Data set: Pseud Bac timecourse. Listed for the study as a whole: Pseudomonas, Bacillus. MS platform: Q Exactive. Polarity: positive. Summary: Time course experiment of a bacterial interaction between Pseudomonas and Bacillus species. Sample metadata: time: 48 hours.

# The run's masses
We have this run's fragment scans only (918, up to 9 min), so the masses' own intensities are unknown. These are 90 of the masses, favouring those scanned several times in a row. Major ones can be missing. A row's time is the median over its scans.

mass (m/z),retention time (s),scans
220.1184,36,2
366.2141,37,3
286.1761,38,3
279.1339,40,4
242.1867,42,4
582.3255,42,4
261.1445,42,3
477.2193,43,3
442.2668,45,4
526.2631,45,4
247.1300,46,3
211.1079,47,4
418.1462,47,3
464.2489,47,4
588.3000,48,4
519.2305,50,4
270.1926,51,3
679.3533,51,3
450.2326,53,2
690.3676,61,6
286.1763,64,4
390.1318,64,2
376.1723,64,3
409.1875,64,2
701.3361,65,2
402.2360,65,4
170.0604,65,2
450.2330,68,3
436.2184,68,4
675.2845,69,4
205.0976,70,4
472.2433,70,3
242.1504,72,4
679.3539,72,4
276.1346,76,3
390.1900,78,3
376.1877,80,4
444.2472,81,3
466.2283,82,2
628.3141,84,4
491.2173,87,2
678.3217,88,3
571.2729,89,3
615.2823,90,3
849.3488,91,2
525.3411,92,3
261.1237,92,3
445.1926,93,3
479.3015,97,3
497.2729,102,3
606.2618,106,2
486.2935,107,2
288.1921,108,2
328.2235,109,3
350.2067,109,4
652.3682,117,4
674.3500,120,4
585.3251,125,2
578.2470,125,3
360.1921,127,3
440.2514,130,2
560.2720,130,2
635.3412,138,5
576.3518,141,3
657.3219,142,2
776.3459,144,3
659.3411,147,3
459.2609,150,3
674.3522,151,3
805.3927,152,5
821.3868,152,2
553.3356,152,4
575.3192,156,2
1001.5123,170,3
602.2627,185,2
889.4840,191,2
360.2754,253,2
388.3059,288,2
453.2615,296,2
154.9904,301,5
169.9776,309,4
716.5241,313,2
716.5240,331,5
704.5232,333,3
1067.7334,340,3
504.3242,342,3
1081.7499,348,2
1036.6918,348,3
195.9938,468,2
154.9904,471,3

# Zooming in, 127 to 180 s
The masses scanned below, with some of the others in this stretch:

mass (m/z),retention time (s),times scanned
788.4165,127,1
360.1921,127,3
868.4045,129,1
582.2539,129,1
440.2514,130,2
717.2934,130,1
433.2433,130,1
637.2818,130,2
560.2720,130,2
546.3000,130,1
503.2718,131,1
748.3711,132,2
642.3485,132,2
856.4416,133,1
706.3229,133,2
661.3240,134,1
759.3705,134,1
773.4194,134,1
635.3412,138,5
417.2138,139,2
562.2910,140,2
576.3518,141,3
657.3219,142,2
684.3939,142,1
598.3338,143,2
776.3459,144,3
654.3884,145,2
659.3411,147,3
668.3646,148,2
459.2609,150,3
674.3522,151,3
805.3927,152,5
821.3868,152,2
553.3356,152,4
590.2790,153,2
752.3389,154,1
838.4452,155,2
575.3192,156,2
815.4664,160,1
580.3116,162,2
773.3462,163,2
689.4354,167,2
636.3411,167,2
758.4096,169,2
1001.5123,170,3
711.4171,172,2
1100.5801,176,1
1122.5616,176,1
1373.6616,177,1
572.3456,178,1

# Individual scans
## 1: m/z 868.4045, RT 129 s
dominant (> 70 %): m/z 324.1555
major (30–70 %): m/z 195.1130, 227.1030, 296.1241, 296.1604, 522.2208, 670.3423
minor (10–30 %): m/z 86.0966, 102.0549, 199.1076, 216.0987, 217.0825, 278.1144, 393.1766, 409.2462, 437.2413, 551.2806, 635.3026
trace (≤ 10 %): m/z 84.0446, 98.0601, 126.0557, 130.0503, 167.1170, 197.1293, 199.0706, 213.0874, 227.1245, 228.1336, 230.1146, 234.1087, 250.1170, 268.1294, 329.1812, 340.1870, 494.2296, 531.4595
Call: C37H58N9O15+; most likely C37H57N9O15 as [M+H]+. No structure assigned.
Fragment ions: 86.0966: C5H12N+; 102.0549: C4H8NO2+; 126.0557: C6H8NO2+; 130.0503: C5H8NO3+; 195.1130: C10H15N2O2+; 197.1293: C10H17N2O2+; 199.1076: C9H15N2O3+; 213.0874: C9H13N2O4+; 227.1030: C10H15N2O4+; 228.1336: C10H18N3O3+; 296.1241: C13H18N3O5+; 296.1604: C14H22N3O4+; 324.1555: C15H22N3O5+

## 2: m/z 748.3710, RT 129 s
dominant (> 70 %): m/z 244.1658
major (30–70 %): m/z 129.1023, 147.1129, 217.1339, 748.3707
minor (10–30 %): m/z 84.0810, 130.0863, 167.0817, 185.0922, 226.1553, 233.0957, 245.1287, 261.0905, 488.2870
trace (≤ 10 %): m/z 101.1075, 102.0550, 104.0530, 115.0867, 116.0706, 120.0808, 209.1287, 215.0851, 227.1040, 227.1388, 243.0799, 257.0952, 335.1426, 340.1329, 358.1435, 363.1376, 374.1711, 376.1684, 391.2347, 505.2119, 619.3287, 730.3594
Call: Likely CSCCC(NC(=O)C(N)CCC(=O)O)C(=O)N1CCCC1C(=O)NC(Cc1ccccc1)C(=O)N1CCCC1C(=O)NC(CCCCN)C(=O)O or a close isomer (C35H53N7O9S, [M+H]+).
Fragment ions: 84.0810: C5H10N+; 101.1075: C5H13N2+; 116.0706: C5H10NO2+; 120.0808: C8H10N+; 129.1023: C6H13N2O+; 130.0863: C6H12NO2+; 147.1129: C6H15N2O2+; 167.0817: C8H11N2O2+; 185.0922: C8H13N2O3+; 209.1287: C11H17N2O2+; 217.1339: C13H17N2O+; 226.1553: C11H20N3O2+; 244.1658: C11H22N3O3+; 245.1287: C14H17N2O2+; 730.3594: C35H52N7O8S+; 748.3707: precursor

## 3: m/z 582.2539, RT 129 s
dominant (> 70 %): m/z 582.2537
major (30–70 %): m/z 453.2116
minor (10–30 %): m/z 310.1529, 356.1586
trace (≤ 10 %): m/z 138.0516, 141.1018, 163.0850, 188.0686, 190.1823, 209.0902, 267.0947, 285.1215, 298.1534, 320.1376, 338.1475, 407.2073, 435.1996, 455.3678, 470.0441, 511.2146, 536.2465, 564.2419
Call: Likely CC(N)C(=O)N1CCCC1C(=O)NC(Cc1ccccc1)C(=O)N1CCCC1C(=O)NC(CCC(=O)O)C(=O)O or a close isomer (C27H37N5O8, [M+Na]+).
Fragment ions: 188.0686: C9H11NNaO2+; 209.0902: C8H14N2NaO3+; 310.1529: C16H21N3NaO2+; 356.1586: C17H23N3NaO4+; 453.2116: C22H30N4NaO5+; 536.2465: C26H35N5NaO6+; 564.2419: C27H35N5NaO7+; 582.2537: precursor

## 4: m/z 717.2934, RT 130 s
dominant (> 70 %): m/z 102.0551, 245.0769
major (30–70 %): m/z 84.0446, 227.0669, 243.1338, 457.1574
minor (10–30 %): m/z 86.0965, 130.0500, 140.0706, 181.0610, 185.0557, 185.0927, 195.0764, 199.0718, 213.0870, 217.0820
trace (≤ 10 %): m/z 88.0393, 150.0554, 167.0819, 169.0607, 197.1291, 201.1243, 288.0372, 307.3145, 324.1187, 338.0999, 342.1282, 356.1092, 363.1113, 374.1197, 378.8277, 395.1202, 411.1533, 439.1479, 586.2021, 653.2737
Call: C29H45N6O15+; most likely C29H44N6O15 as [M+H]+. No structure assigned. This scan alone may not settle the call.
Fragment ions: 84.0446: C4H6NO+; 86.0965: C5H12N+; 88.0393: C3H6NO2+; 102.0551: C4H8NO2+; 130.0500: C5H8NO3+; 140.0706: C7H10NO2+; 150.0554: C8H8NO2+; 167.0819: C8H11N2O2+; 169.0607: C7H9N2O3+; 181.0610: C8H9N2O3+; 185.0557: C7H9N2O4+; 185.0927: C8H13N2O3+; 195.0764: C9H11N2O3+; 197.1291: C10H17N2O2+; 199.0718: C8H11N2O4+; 201.1243: C9H17N2O3+; 213.0870: C9H13N2O4+; 217.0820: C8H13N2O5+; 243.1338: C11H19N2O4+; 245.0769: C9H13N2O6+; 324.1187: C14H18N3O6+; 342.1282: C26H16N+; 356.1092: C14H18N3O8+; 363.1113: C7H19N6O11+; 374.1197: C14H20N3O9+

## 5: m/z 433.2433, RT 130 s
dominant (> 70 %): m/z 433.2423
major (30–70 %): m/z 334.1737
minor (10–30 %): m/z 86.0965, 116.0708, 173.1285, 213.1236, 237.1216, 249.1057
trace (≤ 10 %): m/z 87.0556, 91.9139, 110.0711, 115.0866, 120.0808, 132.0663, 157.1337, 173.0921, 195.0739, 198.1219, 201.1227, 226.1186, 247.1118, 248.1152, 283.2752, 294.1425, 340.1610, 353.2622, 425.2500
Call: C20H34N4NaO5+; most likely C20H34N4O5 as [M+Na]+. No structure assigned. This scan alone may not settle the call.
Fragment ions: 86.0965: C5H12N+; 115.0866: C5H11N2O+; 116.0708: C5H10NO2+; 173.1285: C8H17N2O2+; 213.1236: C10H17N2O3+; 226.1186: C10H16N3O3+; 237.1216: C10H18N2NaO3+; 294.1425: C12H21N3NaO4+; 334.1737: C15H25N3NaO4+; 433.2423: precursor

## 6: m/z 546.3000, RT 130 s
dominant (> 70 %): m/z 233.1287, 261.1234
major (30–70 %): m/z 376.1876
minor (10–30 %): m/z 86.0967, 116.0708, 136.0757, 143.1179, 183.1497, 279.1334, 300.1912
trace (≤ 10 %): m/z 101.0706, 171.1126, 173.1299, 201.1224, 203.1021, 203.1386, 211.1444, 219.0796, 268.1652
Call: By mass alone: 143.1179 C7H15N2O+, 136.0757 C8H10NO+, 116.0708 C5H10NO2+, 86.0967 C5H12N+. Often a marker: 136.0757 (tyrosine immonium), 86.0967 (leucine or isoleucine immonium); isomers are possible. Candidate ion formulas, none certain: C29H44N3O5S+, score 0.10.

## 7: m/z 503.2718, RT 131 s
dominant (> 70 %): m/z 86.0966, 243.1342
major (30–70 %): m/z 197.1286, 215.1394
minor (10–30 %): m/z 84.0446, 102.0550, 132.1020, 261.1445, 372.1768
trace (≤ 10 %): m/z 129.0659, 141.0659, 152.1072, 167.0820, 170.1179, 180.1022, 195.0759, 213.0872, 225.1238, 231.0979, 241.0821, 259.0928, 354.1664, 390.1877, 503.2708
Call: Tentatively CC(C)CC(N)C(=O)NC(CCC(=O)O)C(=O)NC(CCC(=O)O)C(=O)NC(CC(C)C)C(=O)O or a related isomer (C22H38N4O9, [M+H]+).
Chance of each structure for C22H38N4O9 [M+H]+: 34% CC(C)CC(N)C(=O)NC(CCC(=O)O)C(=O)NC(CCC(=O)O)C(=O)NC(CC(C)C)C(=O)O; 66% other
Fragment ions: 84.0446: C4H6NO+; 86.0966: C5H12N+; 102.0550: C4H8NO2+; 132.1020: C6H14NO2+; 197.1286: C10H17N2O2+; 215.1394: C10H19N2O3+; 225.1238: C11H17N2O3+; 241.0821: C10H13N2O5+; 243.1342: C11H19N2O4+; 259.0928: C10H15N2O6+; 261.1445: C11H21N2O5+; 372.1768: C16H26N3O7+; 503.2708: precursor

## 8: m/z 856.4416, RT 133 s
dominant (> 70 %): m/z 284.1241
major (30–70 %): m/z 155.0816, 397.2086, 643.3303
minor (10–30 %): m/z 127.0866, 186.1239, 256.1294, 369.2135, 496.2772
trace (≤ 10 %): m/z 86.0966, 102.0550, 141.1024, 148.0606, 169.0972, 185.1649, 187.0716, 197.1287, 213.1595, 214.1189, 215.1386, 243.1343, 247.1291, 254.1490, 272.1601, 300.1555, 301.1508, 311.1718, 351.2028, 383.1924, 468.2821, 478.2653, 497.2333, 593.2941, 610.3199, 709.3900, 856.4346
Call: C37H62N9O14+; most likely C37H61N9O14 as [M+H]+. No structure assigned.
Fragment ions: 86.0966: C5H12N+; 102.0550: C4H8NO2+; 127.0866: C6H11N2O+; 155.0816: C7H11N2O2+; 185.1649: C10H21N2O+; 186.1239: C8H16N3O2+; 187.0716: C7H11N2O4+; 197.1287: C10H17N2O2+; 214.1189: C9H16N3O3+; 243.1343: C11H19N2O4+; 247.1291: C10H19N2O5+; 256.1294: C11H18N3O4+; 284.1241: C12H18N3O5+; 300.1555: C13H22N3O5+; 856.4346: precursor

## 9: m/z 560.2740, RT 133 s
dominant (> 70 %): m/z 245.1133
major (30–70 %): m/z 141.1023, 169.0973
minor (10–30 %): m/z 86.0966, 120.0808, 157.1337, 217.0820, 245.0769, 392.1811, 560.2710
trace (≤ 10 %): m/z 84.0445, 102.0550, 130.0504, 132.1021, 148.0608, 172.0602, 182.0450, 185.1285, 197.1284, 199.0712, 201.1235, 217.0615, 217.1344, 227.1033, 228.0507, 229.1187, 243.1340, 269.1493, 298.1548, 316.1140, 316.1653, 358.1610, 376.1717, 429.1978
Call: Appears at about the same time as scan 3, and together they fit one molecule, C27H37N5O8, as [M+Na]+ there and [M+H]+ here. Tentatively CC(N)C(=O)N1CCCC1C(=O)NC(Cc1ccccc1)C(=O)N1CCCC1C(=O)NC(CCC(=O)O)C(=O)O or a related isomer (C27H37N5O8, [M+H]+). This scan alone may not settle the call.
Fragment ions: 86.0966: C5H12N+; 102.0550: C4H8NO2+; 120.0808: C8H10N+; 130.0504: C5H8NO3+; 141.1023: C7H13N2O+; 148.0608: C5H10NO4+; 157.1337: C8H17N2O+; 169.0973: C8H13N2O2+; 182.0450: C8H8NO4+; 185.1285: C9H17N2O2+; 199.0712: C8H11N2O4+; 217.0820: C8H13N2O5+; 217.1344: C13H17N2O+; 243.1340: C11H19N2O4+; 245.0769: C9H13N2O6+; 245.1133: C10H17N2O5+; 316.1653: C17H22N3O3+; 376.1717: C15H26N3O8+; 392.1811: C19H26N3O6+; 429.1978: C18H29N4O8+; 560.2710: precursor

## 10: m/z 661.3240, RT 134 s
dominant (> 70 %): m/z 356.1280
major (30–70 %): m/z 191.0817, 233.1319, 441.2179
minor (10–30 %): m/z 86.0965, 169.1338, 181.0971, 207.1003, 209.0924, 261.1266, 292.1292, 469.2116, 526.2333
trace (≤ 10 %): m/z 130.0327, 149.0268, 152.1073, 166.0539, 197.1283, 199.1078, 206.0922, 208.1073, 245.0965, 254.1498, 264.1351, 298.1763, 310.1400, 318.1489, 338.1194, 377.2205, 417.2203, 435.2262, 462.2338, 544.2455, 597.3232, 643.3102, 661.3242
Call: By mass alone: 169.1338 C9H17N2O+, 86.0965 C5H12N+. Candidate ion formulas, none certain: C36H45N4O8+, score 0.25.

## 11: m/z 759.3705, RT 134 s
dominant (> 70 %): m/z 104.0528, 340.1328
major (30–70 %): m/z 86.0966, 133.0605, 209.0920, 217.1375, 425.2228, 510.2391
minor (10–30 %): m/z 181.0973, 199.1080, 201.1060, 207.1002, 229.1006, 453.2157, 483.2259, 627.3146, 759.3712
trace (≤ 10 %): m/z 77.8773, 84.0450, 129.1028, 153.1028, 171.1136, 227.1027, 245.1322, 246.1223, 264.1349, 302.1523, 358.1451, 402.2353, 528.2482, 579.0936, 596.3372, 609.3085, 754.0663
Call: Ion formula probably C32H55N8O11S+.
Chance of each structure for C32H54N8O11S [M+H]+: 16% CSCCC(NC(=O)C1CCCN1C(=O)C(N)CCC(=O)O)C(=O)NC(CC(C)C)C(=O)NCC(=O)NC(C(=O)NC(CC(N)=O)C(=O)O)C(C)C (in silico); 84% other
Fragment ions: 84.0450: C4H6NO+; 86.0966: C5H12N+; 104.0528: C4H10NS+; 129.1028: C6H13N2O+; 133.0605: C4H9N2O3+; 153.1028: C8H13N2O+; 171.1136: C8H15N2O2+; 207.1002: C10H13N3O2+•; 217.1375: C10H21N2OS+; 264.1349: C13H18N3O3+; 759.3712: precursor

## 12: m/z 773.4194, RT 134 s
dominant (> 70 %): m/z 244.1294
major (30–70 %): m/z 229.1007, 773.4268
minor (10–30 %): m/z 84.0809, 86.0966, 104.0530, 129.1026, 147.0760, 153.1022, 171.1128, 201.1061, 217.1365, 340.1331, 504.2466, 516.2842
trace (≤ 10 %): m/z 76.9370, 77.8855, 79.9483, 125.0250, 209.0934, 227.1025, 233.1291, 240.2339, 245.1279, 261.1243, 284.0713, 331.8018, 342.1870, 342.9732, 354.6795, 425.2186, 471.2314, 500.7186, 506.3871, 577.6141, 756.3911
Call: By mass alone: 171.1128 C8H15N2O2+, 153.1022 C8H13N2O+, 147.0760 C5H11N2O3+, 129.1026 C6H13N2O+, 86.0966 C5H12N+, 84.0809 C5H10N+. Often a marker: 86.0966 (leucine or isoleucine immonium); isomers are possible.

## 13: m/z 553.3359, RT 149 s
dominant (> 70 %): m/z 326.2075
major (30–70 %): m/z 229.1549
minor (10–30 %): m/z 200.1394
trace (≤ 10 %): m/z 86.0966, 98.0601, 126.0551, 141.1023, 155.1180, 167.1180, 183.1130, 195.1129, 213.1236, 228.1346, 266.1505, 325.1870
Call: Tentatively CCC(C)C(NC(=O)C(N)CC(N)=O)C(=O)N1CCCC1C(=O)N1CCCC1C(=O)NC(CC(C)C)C(=O)O or a related isomer (C26H44N6O7, [M+H]+).
Fragment ions: 86.0966: C5H12N+; 126.0551: C6H8NO2+; 195.1129: C10H15N2O2+; 200.1394: C9H18N3O2+; 228.1346: C10H18N3O3+; 229.1549: C11H21N2O3+; 326.2075: C16H28N3O4+

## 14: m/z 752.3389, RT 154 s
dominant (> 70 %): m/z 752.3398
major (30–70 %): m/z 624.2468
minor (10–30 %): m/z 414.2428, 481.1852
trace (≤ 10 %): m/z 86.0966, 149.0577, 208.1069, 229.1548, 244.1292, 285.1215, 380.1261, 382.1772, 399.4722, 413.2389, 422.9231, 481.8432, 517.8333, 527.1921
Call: Ion formula probably C35H51N7NaO8S+. This scan alone may not settle the call.
Chance of each structure for C35H51N7O8S [M+Na]+: 12% CSCCC(NC(=O)C1CCC(=O)N1)C(=O)N1CCCC1C(=O)NC(Cc1ccccc1)C(=O)N1CCCC1C(=O)NC(CCCCN)C(=O)O (in silico); 88% other
Fragment ions: 86.0966: C5H12N+; 229.1548: C11H21N2O3+; 285.1215: C14H18N2NaO3+; 752.3398: precursor

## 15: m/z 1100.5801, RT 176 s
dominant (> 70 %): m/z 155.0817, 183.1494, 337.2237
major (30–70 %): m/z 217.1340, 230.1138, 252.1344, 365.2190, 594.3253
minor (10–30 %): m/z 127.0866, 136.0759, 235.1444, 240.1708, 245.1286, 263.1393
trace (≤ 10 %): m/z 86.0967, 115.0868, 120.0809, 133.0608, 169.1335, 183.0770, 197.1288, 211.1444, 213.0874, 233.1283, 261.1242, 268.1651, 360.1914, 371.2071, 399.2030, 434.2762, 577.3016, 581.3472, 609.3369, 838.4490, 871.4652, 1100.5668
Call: Tentatively CCC(C)C(NC(=O)C1CCCN1C(=O)CNC(=O)C1CCCN1C(=O)C(Cc1ccccc1)NC(=O)C1CCCN1C(=O)C(Cc1ccc(O)cc1)NC(=O)C(N)C(C)C)C(=O)N1CCCC1C(=O)NC(CC(N)=O)C(=O)O or a related isomer (C55H77N11O13, [M+H]+).
Chance of each structure for C55H77N11O13 [M+H]+: 20% CCC(C)C(NC(=O)C1CCCN1C(=O)CNC(=O)C1CCCN1C(=O)C(Cc1ccccc1)NC(=O)C1CCCN1C(=O)C(Cc1ccc(O)cc1)NC(=O)C(N)C(C)C)C(=O)N1CCCC1C(=O)NC(CC(N)=O)C(=O)O; 80% other
Fragment ions: 120.0809: C8H10N+; 127.0866: C6H11N2O+; 133.0608: C4H9N2O3+; 136.0759: C8H10NO+; 155.0817: C7H11N2O2+; 169.1335: C9H17N2O+; 183.0770: C8H11N2O3+; 183.1494: C10H19N2O+; 211.1444: C11H19N2O2+; 213.0874: C9H13N2O4+; 217.1340: C13H17N2O+; 230.1138: C9H16N3O4+; 235.1444: C13H19N2O2+; 240.1708: C12H22N3O2+; 245.1286: C14H17N2O2+; 252.1344: C12H18N3O3+; 263.1393: C14H19N2O3+; 268.1651: C13H22N3O3+; 360.1914: C19H26N3O4+; 1100.5668: precursor

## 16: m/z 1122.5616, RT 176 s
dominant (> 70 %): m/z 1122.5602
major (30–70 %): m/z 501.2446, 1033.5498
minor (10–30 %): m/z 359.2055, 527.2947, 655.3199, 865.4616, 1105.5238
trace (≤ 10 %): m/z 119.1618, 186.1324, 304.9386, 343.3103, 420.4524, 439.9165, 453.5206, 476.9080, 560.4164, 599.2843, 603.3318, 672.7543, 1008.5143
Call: Comes out with scan 15, and together they fit one molecule, C55H77N11O13, as [M+H]+ there and [M+Na]+ here. The ion is then C55H77N11NaO13+.
Fragment ions: 186.1324: C5H17N5NaO+; 343.3103: C23H39N2+; 1122.5602: precursor

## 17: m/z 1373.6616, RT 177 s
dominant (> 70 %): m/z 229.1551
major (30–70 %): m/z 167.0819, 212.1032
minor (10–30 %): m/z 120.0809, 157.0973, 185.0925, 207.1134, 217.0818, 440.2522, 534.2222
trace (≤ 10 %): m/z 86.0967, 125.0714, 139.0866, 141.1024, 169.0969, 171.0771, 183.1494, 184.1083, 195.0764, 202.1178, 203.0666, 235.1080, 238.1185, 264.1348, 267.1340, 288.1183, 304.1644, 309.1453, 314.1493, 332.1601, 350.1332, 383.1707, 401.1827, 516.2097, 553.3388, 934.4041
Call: By mass alone: 167.0819 C8H11N2O2+, 157.0973 C7H13N2O2+, 139.0866 C7H11N2O+, 120.0809 C8H10N+, 86.0967 C5H12N+. Often a marker: 120.0809 (phenylalanine immonium); isomers are possible.

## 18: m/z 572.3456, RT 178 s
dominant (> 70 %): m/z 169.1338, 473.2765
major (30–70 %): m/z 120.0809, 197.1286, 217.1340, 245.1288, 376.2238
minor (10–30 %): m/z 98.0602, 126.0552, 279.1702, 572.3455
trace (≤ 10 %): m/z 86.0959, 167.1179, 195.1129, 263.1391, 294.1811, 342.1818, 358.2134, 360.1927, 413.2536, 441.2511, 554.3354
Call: Tentatively CC(C)CC(NC(=O)C(Cc1ccccc1)NC(=O)C1CCCN1C(=O)C1CCCN1C(=O)C(N)C(C)C)C(=O)O or a related isomer (C30H45N5O6, [M+H]+).
Fragment ions: 98.0602: C5H8NO+; 120.0809: C8H10N+; 126.0552: C6H8NO2+; 167.1179: C9H15N2O+; 169.1338: C9H17N2O+; 195.1129: C10H15N2O2+; 197.1286: C10H17N2O2+; 217.1340: C13H17N2O+; 245.1288: C14H17N2O2+; 263.1391: C14H19N2O3+; 279.1702: C15H23N2O3+; 294.1811: C15H24N3O3+; 342.1818: C19H24N3O3+; 360.1927: C19H26N3O4+; 376.2238: C20H30N3O4+; 441.2511: C24H33N4O4+; 473.2765: C25H37N4O5+; 572.3455: precursor

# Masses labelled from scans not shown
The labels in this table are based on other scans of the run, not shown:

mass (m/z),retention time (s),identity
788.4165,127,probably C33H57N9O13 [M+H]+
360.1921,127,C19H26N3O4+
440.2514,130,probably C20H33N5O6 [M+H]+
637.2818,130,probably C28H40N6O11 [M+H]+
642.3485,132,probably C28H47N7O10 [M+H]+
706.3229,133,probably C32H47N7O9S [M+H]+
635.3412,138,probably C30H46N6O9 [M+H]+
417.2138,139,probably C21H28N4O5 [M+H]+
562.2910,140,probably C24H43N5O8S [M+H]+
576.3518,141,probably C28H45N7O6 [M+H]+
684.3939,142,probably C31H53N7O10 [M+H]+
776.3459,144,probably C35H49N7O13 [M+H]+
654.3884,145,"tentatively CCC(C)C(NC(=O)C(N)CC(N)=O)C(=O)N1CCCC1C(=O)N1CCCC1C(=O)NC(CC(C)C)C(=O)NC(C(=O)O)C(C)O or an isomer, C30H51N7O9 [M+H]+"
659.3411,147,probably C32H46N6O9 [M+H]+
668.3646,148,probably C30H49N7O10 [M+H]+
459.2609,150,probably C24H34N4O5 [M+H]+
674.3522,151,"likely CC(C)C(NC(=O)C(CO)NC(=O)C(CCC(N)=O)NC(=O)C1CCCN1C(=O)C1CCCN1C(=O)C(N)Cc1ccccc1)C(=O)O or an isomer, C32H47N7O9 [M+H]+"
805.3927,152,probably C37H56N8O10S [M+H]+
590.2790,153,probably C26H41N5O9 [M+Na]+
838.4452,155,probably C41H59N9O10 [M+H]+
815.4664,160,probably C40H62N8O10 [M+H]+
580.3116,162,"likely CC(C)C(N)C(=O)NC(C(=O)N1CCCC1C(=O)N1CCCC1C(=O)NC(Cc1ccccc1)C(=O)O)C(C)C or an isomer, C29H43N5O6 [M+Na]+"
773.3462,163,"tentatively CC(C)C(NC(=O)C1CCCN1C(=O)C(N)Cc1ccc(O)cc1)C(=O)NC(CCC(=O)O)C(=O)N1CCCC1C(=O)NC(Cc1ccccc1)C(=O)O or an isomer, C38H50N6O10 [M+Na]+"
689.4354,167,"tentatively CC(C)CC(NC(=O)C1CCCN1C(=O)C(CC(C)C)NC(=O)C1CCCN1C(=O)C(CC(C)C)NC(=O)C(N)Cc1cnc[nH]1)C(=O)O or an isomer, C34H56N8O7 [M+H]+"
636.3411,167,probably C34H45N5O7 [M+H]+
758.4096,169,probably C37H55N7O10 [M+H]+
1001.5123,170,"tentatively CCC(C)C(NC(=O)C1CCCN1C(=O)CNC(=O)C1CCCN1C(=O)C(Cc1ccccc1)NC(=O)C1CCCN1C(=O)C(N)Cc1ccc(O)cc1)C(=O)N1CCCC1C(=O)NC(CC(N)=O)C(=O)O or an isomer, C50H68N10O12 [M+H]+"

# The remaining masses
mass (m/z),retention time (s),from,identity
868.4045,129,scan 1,probably C37H57N9O15 [M+H]+
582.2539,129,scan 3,"likely CC(N)C(=O)N1CCCC1C(=O)NC(Cc1ccccc1)C(=O)N1CCCC1C(=O)NC(CCC(=O)O)C(=O)O or an isomer, C27H37N5O8 [M+Na]+"
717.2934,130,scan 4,probably C29H44N6O15 [M+H]+
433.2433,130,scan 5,probably C20H34N4O5 [M+Na]+
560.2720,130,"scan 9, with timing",probably [M+H]+ of the molecule that gives 582.2539 (C27H37N5O8)
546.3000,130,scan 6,not assigned
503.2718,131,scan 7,"tentatively CC(C)CC(N)C(=O)NC(CCC(=O)O)C(=O)NC(CCC(=O)O)C(=O)NC(CC(C)C)C(=O)O or an isomer, C22H38N4O9 [M+H]+"
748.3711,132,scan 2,"likely CSCCC(NC(=O)C(N)CCC(=O)O)C(=O)N1CCCC1C(=O)NC(Cc1ccccc1)C(=O)N1CCCC1C(=O)NC(CCCCN)C(=O)O or an isomer, C35H53N7O9S [M+H]+"
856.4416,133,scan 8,probably C37H61N9O14 [M+H]+
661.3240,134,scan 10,not assigned
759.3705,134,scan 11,tentatively C32H55N8O11S+
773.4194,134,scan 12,not assigned
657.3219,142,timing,probably [M+Na]+ of the molecule that gives 635.3412 (C30H46N6O9)
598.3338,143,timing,probably [M+Na]+ of the molecule that gives 576.3518 (C28H45N7O6)
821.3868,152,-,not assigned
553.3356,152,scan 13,"tentatively CCC(C)C(NC(=O)C(N)CC(N)=O)C(=O)N1CCCC1C(=O)N1CCCC1C(=O)NC(CC(C)C)C(=O)O or an isomer, C26H44N6O7 [M+H]+"
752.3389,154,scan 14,tentatively C35H51N7NaO8S+
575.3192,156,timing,probably [M+Na]+ of the molecule that gives 553.3356 (C26H44N6O7)
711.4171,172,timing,probably [M+Na]+ of the molecule that gives 689.4354 (C34H56N8O7)
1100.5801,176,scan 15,"tentatively CCC(C)C(NC(=O)C1CCCN1C(=O)CNC(=O)C1CCCN1C(=O)C(Cc1ccccc1)NC(=O)C1CCCN1C(=O)C(Cc1ccc(O)cc1)NC(=O)C(N)C(C)C)C(=O)N1CCCC1C(=O)NC(CC(N)=O)C(=O)O or an isomer, C55H77N11O13 [M+H]+"
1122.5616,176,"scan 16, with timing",probably [M+Na]+ of the molecule that gives 1100.5801 (C55H77N11O13)
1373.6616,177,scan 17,not assigned
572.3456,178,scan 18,"tentatively CC(C)CC(NC(=O)C(Cc1ccccc1)NC(=O)C1CCCN1C(=O)C1CCCN1C(=O)C(N)C(C)C)C(=O)O or an isomer, C30H45N5O6 [M+H]+"

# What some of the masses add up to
- At 129 s, 2 masses probably come from one molecule, likely CC(N)C(=O)N1CCCC1C(=O)NC(Cc1ccccc1)C(=O)N1CCCC1C(=O)NC(CCC(=O)O)C(=O)O or an isomer (C27H37N5O8): 582.2539 [M+Na]+ and 560.2720 [M+H]+.
- At 138 s, 2 masses probably come from one molecule, C30H46N6O9: 635.3412 [M+H]+ and 657.3219 [M+Na]+.
- At 141 s, 2 masses probably come from one molecule, C28H45N7O6: 576.3518 [M+H]+ and 598.3338 [M+Na]+.
- At 152 s, 2 masses probably come from one molecule, tentatively CCC(C)C(NC(=O)C(N)CC(N)=O)C(=O)N1CCCC1C(=O)N1CCCC1C(=O)NC(CC(C)C)C(=O)O or an isomer (C26H44N6O7): 553.3356 [M+H]+ and 575.3192 [M+Na]+.
- At 167 s, 2 masses probably come from one molecule, tentatively CC(C)CC(NC(=O)C1CCCN1C(=O)C(CC(C)C)NC(=O)C1CCCN1C(=O)C(CC(C)C)NC(=O)C(N)Cc1cnc[nH]1)C(=O)O or an isomer (C34H56N8O7): 689.4354 [M+H]+ and 711.4171 [M+Na]+.
- At 176 s, 2 masses probably come from one molecule, tentatively CCC(C)C(NC(=O)C1CCCN1C(=O)CNC(=O)C1CCCN1C(=O)C(Cc1ccccc1)NC(=O)C1CCCN1C(=O)C(Cc1ccc(O)cc1)NC(=O)C(N)C(C)C)C(=O)N1CCCC1C(=O)NC(CC(N)=O)C(=O)O or an isomer (C55H77N11O13): 1100.5801 [M+H]+ and 1122.5616 [M+Na]+.